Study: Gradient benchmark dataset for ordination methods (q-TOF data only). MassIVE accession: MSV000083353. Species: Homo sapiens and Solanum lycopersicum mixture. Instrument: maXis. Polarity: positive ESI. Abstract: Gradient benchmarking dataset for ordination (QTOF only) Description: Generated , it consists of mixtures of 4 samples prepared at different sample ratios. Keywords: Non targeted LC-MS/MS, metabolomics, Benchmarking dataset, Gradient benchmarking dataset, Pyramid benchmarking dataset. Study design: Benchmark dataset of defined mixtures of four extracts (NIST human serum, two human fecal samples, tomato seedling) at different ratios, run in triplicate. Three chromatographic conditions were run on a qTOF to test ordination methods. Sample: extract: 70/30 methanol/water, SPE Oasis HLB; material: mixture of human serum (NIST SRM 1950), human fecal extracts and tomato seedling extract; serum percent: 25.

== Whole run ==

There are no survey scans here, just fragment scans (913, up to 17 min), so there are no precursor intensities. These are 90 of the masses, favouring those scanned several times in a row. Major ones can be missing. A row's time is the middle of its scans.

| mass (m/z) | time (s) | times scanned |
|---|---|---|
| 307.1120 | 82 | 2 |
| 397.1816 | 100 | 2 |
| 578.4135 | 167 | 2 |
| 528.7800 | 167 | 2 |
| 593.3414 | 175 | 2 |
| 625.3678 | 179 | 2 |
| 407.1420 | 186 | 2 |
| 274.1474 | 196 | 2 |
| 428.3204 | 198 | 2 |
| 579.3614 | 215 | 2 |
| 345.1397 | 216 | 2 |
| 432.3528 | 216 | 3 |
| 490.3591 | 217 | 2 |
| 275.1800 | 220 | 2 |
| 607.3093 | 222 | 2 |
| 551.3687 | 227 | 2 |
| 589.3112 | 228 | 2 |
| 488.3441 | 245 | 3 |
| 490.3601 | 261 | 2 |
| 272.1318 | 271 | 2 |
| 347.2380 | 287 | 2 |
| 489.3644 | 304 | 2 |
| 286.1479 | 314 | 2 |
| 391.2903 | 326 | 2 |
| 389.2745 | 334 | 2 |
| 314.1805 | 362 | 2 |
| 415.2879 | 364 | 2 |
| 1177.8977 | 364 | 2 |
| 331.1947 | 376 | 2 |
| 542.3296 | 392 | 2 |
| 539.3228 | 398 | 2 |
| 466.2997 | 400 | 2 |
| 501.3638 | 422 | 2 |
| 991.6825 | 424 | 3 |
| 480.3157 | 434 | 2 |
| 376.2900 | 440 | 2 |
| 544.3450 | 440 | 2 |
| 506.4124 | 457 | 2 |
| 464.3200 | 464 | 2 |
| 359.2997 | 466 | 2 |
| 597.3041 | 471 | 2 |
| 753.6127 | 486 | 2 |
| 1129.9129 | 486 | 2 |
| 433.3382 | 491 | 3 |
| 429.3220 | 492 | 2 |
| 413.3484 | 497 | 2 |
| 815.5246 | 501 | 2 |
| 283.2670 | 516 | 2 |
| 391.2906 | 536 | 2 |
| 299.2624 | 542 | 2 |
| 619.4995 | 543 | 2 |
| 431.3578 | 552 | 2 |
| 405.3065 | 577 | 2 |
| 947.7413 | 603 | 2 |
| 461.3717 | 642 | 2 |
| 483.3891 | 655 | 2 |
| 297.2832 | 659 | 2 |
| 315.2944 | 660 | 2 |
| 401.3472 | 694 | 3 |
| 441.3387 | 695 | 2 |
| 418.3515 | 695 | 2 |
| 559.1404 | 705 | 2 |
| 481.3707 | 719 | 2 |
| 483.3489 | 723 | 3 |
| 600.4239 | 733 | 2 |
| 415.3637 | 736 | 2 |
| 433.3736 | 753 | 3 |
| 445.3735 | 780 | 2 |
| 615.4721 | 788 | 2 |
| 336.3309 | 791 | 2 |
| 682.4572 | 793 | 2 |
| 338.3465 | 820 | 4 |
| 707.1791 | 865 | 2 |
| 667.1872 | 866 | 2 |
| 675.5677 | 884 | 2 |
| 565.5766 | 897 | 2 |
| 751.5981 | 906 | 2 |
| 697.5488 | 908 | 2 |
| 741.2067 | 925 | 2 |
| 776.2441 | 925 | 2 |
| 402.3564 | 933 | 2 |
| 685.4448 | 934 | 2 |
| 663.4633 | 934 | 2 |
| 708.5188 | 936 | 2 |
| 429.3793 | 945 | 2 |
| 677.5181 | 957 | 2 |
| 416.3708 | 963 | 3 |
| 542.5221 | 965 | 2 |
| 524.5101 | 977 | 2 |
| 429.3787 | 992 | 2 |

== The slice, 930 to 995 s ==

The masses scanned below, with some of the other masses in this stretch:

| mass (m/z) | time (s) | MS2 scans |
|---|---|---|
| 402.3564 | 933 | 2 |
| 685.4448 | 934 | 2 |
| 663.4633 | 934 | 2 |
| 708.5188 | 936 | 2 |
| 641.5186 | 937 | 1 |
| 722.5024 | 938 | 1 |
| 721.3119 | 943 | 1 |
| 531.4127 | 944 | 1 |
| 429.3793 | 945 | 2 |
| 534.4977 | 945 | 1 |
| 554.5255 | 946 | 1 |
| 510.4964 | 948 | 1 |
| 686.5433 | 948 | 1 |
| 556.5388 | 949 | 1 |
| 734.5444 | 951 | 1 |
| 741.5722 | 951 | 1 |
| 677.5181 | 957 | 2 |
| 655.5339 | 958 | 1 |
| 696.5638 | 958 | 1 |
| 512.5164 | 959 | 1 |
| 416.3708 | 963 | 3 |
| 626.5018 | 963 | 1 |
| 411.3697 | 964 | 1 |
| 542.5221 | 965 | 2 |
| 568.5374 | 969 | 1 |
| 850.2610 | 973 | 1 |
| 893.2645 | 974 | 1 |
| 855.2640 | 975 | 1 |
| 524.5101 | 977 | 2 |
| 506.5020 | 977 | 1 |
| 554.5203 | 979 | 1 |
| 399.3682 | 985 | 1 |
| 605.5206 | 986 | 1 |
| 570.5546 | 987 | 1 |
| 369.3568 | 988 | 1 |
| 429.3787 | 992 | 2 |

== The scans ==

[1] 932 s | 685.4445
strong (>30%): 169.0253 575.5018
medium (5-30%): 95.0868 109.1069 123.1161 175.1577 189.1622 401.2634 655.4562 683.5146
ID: Best ion formula, uncertain: C37H66O9P+. This scan alone may not settle the call.

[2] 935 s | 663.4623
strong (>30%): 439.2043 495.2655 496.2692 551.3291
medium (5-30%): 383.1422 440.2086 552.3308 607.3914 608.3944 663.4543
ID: Likely Tris(2,4-di-tert-butylphenyl)phosphate, CC(C)(C)c1ccc(OP(=O)(Oc2ccc(C(C)(C)C)cc2C(C)(C)C)Oc2ccc(C(C)(C)C)cc2C(C)(C)C)c(C(C)(C)C)c1 (C42H63O4P, [M+H]+). Likely class: Organic phosphoric acids and derivatives.
Chance of each structure for C42H63O4P [M+H]+: 0.84 Tris(2,4-di-tert-butylphenyl)phosphate, CC(C)(C)c1ccc(OP(=O)(Oc2ccc(C(C)(C)C)cc2C(C)(C)C)Oc2ccc(C(C)(C)C)cc2C(C)(C)C)c(C(C)(C)C)c1 | 0.16 not listed
Peak assignments: m/z 383.1422 C22H24O4P+ | m/z 439.2043 C26H32O4P+ | m/z 495.2655 C30H40O4P+ | m/z 551.3291 C34H48O4P+ | m/z 607.3914 C38H56O4P+ | m/z 663.4543 C42H64O4P+ (precursor)

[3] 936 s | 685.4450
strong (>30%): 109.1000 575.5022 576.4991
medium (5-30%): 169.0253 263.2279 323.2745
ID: Comes out with scan 2, and the two masses fit one molecule, C42H63O4P, as [M+H]+ there and [M+Na]+ here. Without that clue: Best ion formula, uncertain: C37H66O9P+. This scan alone may not settle the call.

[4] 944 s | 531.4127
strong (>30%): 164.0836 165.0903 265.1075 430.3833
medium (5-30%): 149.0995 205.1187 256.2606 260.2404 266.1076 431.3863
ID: [M+H]+ of C33H54O5; probably vitamin e succinate, Cc1c(C)c2c(c(C)c1OC(=O)CCC(=O)O)CCC(C)(CCCC(C)CCCC(C)CCCC(C)C)O2 or a near isomer.
Peak assignments: m/z 165.0903 C10H13O2+ | m/z 265.1075 C14H17O5+

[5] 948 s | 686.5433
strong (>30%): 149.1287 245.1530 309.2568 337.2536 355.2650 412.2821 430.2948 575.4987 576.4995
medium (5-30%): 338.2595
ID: Best ion formula, uncertain: C42H72NO6+. This scan alone may not settle the call.
Peak assignments: m/z 245.1530 C16H21O2+ | m/z 309.2568 C23H33+ | m/z 337.2536 C24H33O+ | m/z 355.2650 C24H35O2+ | m/z 412.2821 C26H38NO3+ | m/z 430.2948 C26H40NO4+ | m/z 575.4987 C37H67O4+

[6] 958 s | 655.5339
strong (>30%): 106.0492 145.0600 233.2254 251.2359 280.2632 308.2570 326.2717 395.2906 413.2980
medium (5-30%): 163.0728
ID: Tentatively CC(C)CCCCCCCCCCCC(=O)OC(CCCCCCCCCCCC(C)C)CC(=O)NCC(=O)NC(CO)C(=O)O or a related isomer (C37H70N2O7, [M+H]+). Likely class: Carboxylic acids and derivatives.
Chance of each structure for C37H70N2O7 [M+H]+: 0.38 CC(C)CCCCCCCCCCCC(=O)OC(CCCCCCCCCCCC(C)C)CC(=O)NCC(=O)NC(CO)C(=O)O | 0.05 NAGlySer 15:0/17:0, CCCCCCCCCCCCCCC(=O)OC(CCCCCCCC)CCCCCCCC(=O)NCC(=O)NC(CO)C(=O)O | 0.57 not listed
Peak assignments: m/z 106.0492 C3H8NO3+ | m/z 145.0600 C5H9N2O3+ | m/z 163.0728 C5H11N2O4+ | m/z 233.2254 C17H29+ | m/z 251.2359 C17H31O+ | m/z 280.2632 C18H34NO+ | m/z 308.2570 C19H34NO2+ | m/z 395.2906 C22H39N2O4+ | m/z 413.2980 C22H41N2O5+

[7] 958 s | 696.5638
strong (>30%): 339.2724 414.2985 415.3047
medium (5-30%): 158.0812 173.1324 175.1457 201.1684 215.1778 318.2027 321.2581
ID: Likely formula C44H75NO6 ([M+H-H2O]+, ion C44H74NO5+). This scan alone may not settle the call.
Chance of each structure for C44H75NO6 [M+H-H2O]+: 0.11 CCCCCCCCC=CCCCCCCCC(=O)OC1CCC2(C)C(CCC3C2CC(O)C2(C)C(C(C)CCC(=O)NCC(=O)O)CCC32)C1 (in silico) | 0.89 not listed
Peak assignments: m/z 158.0812 C7H12NO3+ | m/z 173.1324 C13H17+ | m/z 215.1778 C16H23+ | m/z 318.2027 C19H28NO3+ | m/z 321.2581 C24H33+ | m/z 414.2985 C26H40NO3+

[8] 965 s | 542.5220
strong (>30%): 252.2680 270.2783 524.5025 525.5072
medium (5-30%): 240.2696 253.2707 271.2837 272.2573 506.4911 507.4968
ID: Likely formula C33H67NO4 ([M+H]+, ion C33H68NO4+).
Peak assignments: m/z 240.2696 C16H34N+ | m/z 252.2680 C17H34N+ | m/z 270.2783 C17H36NO+ | m/z 272.2573 C16H34NO2+ | m/z 506.4911 C33H64NO2+ | m/z 524.5025 C33H66NO3+

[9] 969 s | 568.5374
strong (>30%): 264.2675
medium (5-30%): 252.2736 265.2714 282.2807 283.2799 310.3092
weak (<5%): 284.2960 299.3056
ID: Likely formula C35H69NO4 ([M+H]+, ion C35H70NO4+).
Chance of each structure for C35H69NO4 [M+H]+: 0.18 CCCCCCCCCCCCCC=CC(O)C(CO)NC(=O)CCCCCCCCCCCCCCCOC | 0.82 not listed
Peak assignments: m/z 264.2675 C18H34N+ | m/z 282.2807 C18H36NO+ | m/z 284.2960 C18H38NO+ | m/z 310.3092 C20H40NO+

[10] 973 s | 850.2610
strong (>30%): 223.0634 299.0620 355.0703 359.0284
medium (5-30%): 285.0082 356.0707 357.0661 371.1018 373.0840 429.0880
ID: Likely siloxane background ion.

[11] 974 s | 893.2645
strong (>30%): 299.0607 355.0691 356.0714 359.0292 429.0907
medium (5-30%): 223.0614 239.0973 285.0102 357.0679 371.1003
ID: Likely siloxane background ion.

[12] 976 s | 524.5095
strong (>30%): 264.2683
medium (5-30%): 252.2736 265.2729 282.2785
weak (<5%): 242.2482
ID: Tentatively the lipid Cer 33:1;O2 (C33H65NO3, [M+H]+). This scan alone may not settle the call.
Peak assignments: m/z 242.2482 C15H32NO+ | m/z 264.2683 C18H34N+ | m/z 282.2785 C18H36NO+

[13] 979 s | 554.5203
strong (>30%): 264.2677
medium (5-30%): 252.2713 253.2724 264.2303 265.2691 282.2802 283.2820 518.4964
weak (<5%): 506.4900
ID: Likely formula C34H67NO4 ([M+H]+, ion C34H68NO4+).
Peak assignments: m/z 252.2713 C17H34N+ | m/z 264.2303 C17H30NO+ | m/z 264.2677 C18H34N+ | m/z 282.2802 C18H36NO+ | m/z 506.4900 C33H64NO2+ | m/z 518.4964 C34H64NO2+

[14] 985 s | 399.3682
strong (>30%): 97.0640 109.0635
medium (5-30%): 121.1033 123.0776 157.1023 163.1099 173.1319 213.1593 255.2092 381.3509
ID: Tentatively campest-4-en-3-one, CC(C)C(C)CCC(C)C1CCC2C3CCC4=CC(=O)CCC4(C)C3CCC12C (C28H46O, [M+H]+).
Chance of each structure for C28H46O [M+H]+: 0.66 campest-4-en-3-one, CC(C)C(C)CCC(C)C1CCC2C3CCC4=CC(=O)CCC4(C)C3CCC12C | 0.03 CCC(C)CCCC(C)C1CCC2C3CCC4=CC(=O)CCC4(C)C3CCC12C | 0.31 not listed
Peak assignments: m/z 97.0640 C6H9O+ | m/z 109.0635 C7H9O+ | m/z 157.1023 C12H13+ | m/z 163.1099 C11H15O+ | m/z 173.1319 C13H17+ | m/z 255.2092 C19H27+ | m/z 381.3509 C28H45+

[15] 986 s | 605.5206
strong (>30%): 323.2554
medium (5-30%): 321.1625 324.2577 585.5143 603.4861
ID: Best ion formula, uncertain: C35H70N2NaO4+. Another ion of the same compound would help confirm this.

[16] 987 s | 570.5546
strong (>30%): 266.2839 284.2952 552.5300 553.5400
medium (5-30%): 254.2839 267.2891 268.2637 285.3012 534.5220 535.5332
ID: Lipid Cer 35:0;O3 (C35H71NO4, [M+H]+); chains and positions are not fixed.
Peak assignments: m/z 254.2839 C17H36N+ | m/z 266.2839 C18H36N+ | m/z 268.2637 C17H34NO+ | m/z 284.2952 C18H38NO+ | m/z 534.5220 C35H68NO2+ | m/z 552.5300 C35H70NO3+

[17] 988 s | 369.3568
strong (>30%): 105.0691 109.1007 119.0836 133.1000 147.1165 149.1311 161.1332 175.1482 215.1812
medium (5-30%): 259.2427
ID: Tentatively Cholesterol, CC(C)CCCC(C)C1CCC2C3CC=C4CC(O)CCC4(C)C3CCC12C (C27H46O, [M+H-H2O]+). Likely class: Steroids and steroid derivatives.
Chance of each structure for C27H46O [M+H-H2O]+: 0.58 Cholesterol, CC(C)CCCC(C)C1CCC2C3CC=C4CC(O)CCC4(C)C3CCC12C | 0.42 not listed
Peak assignments: m/z 105.0691 C8H9+ | m/z 109.1007 C8H13+ | m/z 119.0836 C9H11+ | m/z 133.1000 C10H13+ | m/z 147.1165 C11H15+ | m/z 149.1311 C11H17+ | m/z 161.1332 C12H17+ | m/z 175.1482 C13H19+ | m/z 215.1812 C16H23+ | m/z 259.2427 C19H31+

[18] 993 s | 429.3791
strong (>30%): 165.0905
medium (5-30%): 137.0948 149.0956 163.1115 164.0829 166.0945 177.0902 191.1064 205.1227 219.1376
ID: Likely formula C29H48O2 ([M+H]+, ion C29H49O2+). Likely class: Prenol lipids.
Peak assignments: m/z 137.0948 C9H13O+ | m/z 149.0956 C10H13O+ | m/z 163.1115 C11H15O+ | m/z 165.0905 C10H13O2+ | m/z 177.0902 C11H13O2+ | m/z 191.1064 C12H15O2+ | m/z 205.1227 C13H17O2+ | m/z 219.1376 C14H19O2+

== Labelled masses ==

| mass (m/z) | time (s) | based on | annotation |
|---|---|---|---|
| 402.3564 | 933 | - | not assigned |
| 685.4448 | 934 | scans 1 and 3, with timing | tentatively C37H66O9P+, though it may just be [M+Na]+ of the molecule that gives 663.4633 (likely Tris(2,4-di-tert-butylphenyl)phosphate), usually a lab contaminant |
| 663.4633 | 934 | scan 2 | likely Tris(2,4-di-tert-butylphenyl)phosphate, C42H63O4P [M+H]+, usually a lab contaminant |
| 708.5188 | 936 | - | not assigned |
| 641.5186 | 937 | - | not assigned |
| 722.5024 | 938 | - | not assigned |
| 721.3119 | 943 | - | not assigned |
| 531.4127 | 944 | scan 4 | likely vitamin e succinate or an isomer, C33H54O5 [M+H]+ |
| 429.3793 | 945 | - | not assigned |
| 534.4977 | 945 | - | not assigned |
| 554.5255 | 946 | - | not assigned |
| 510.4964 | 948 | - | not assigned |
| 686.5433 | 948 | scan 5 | tentatively C42H72NO6+ |
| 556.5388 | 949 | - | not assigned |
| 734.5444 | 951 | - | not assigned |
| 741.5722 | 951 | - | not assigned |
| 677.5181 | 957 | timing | probably [M+Na]+ of the molecule that gives 655.5339 (C37H70N2O7) |
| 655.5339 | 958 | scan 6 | tentatively CC(C)CCCCCCCCCCCC(=O)OC(CCCCCCCCCCCC(C)C)CC(=O)NCC(=O)NC(CO)C(=O)O or an isomer, C37H70N2O7 [M+H]+ |
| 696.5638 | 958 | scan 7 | probably C44H75NO6 [M+H-H2O]+ |
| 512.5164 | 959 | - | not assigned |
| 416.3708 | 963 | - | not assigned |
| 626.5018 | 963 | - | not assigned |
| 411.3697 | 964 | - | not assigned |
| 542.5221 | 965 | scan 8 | probably C33H67NO4 [M+H]+ |
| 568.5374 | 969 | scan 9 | probably C35H69NO4 [M+H]+ |
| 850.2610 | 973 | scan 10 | probably a siloxane background ion |
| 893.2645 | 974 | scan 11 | probably a siloxane background ion |
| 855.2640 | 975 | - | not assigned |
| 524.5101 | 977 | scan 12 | tentatively Cer 33:1;O2, C33H65NO3 [M+H]+ |
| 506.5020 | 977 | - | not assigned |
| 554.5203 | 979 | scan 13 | probably C34H67NO4 [M+H]+ |
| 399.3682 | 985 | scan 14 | tentatively campest-4-en-3-one, C28H46O [M+H]+ |
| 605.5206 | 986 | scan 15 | tentatively C35H70N2NaO4+ |
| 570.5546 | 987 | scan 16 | Cer 35:0;O3, C35H71NO4 [M+H]+ |
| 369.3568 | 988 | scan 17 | tentatively Cholesterol, C27H46O [M+H-H2O]+ |
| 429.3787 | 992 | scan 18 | probably C29H48O2 [M+H]+ |

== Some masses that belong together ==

- At 958 s, 2 masses probably come from one molecule, tentatively CC(C)CCCCCCCCCCCC(=O)OC(CCCCCCCCCCCC(C)C)CC(=O)NCC(=O)NC(CO)C(=O)O or an isomer (C37H70N2O7): 655.5339 [M+H]+ and 677.5181 [M+Na]+.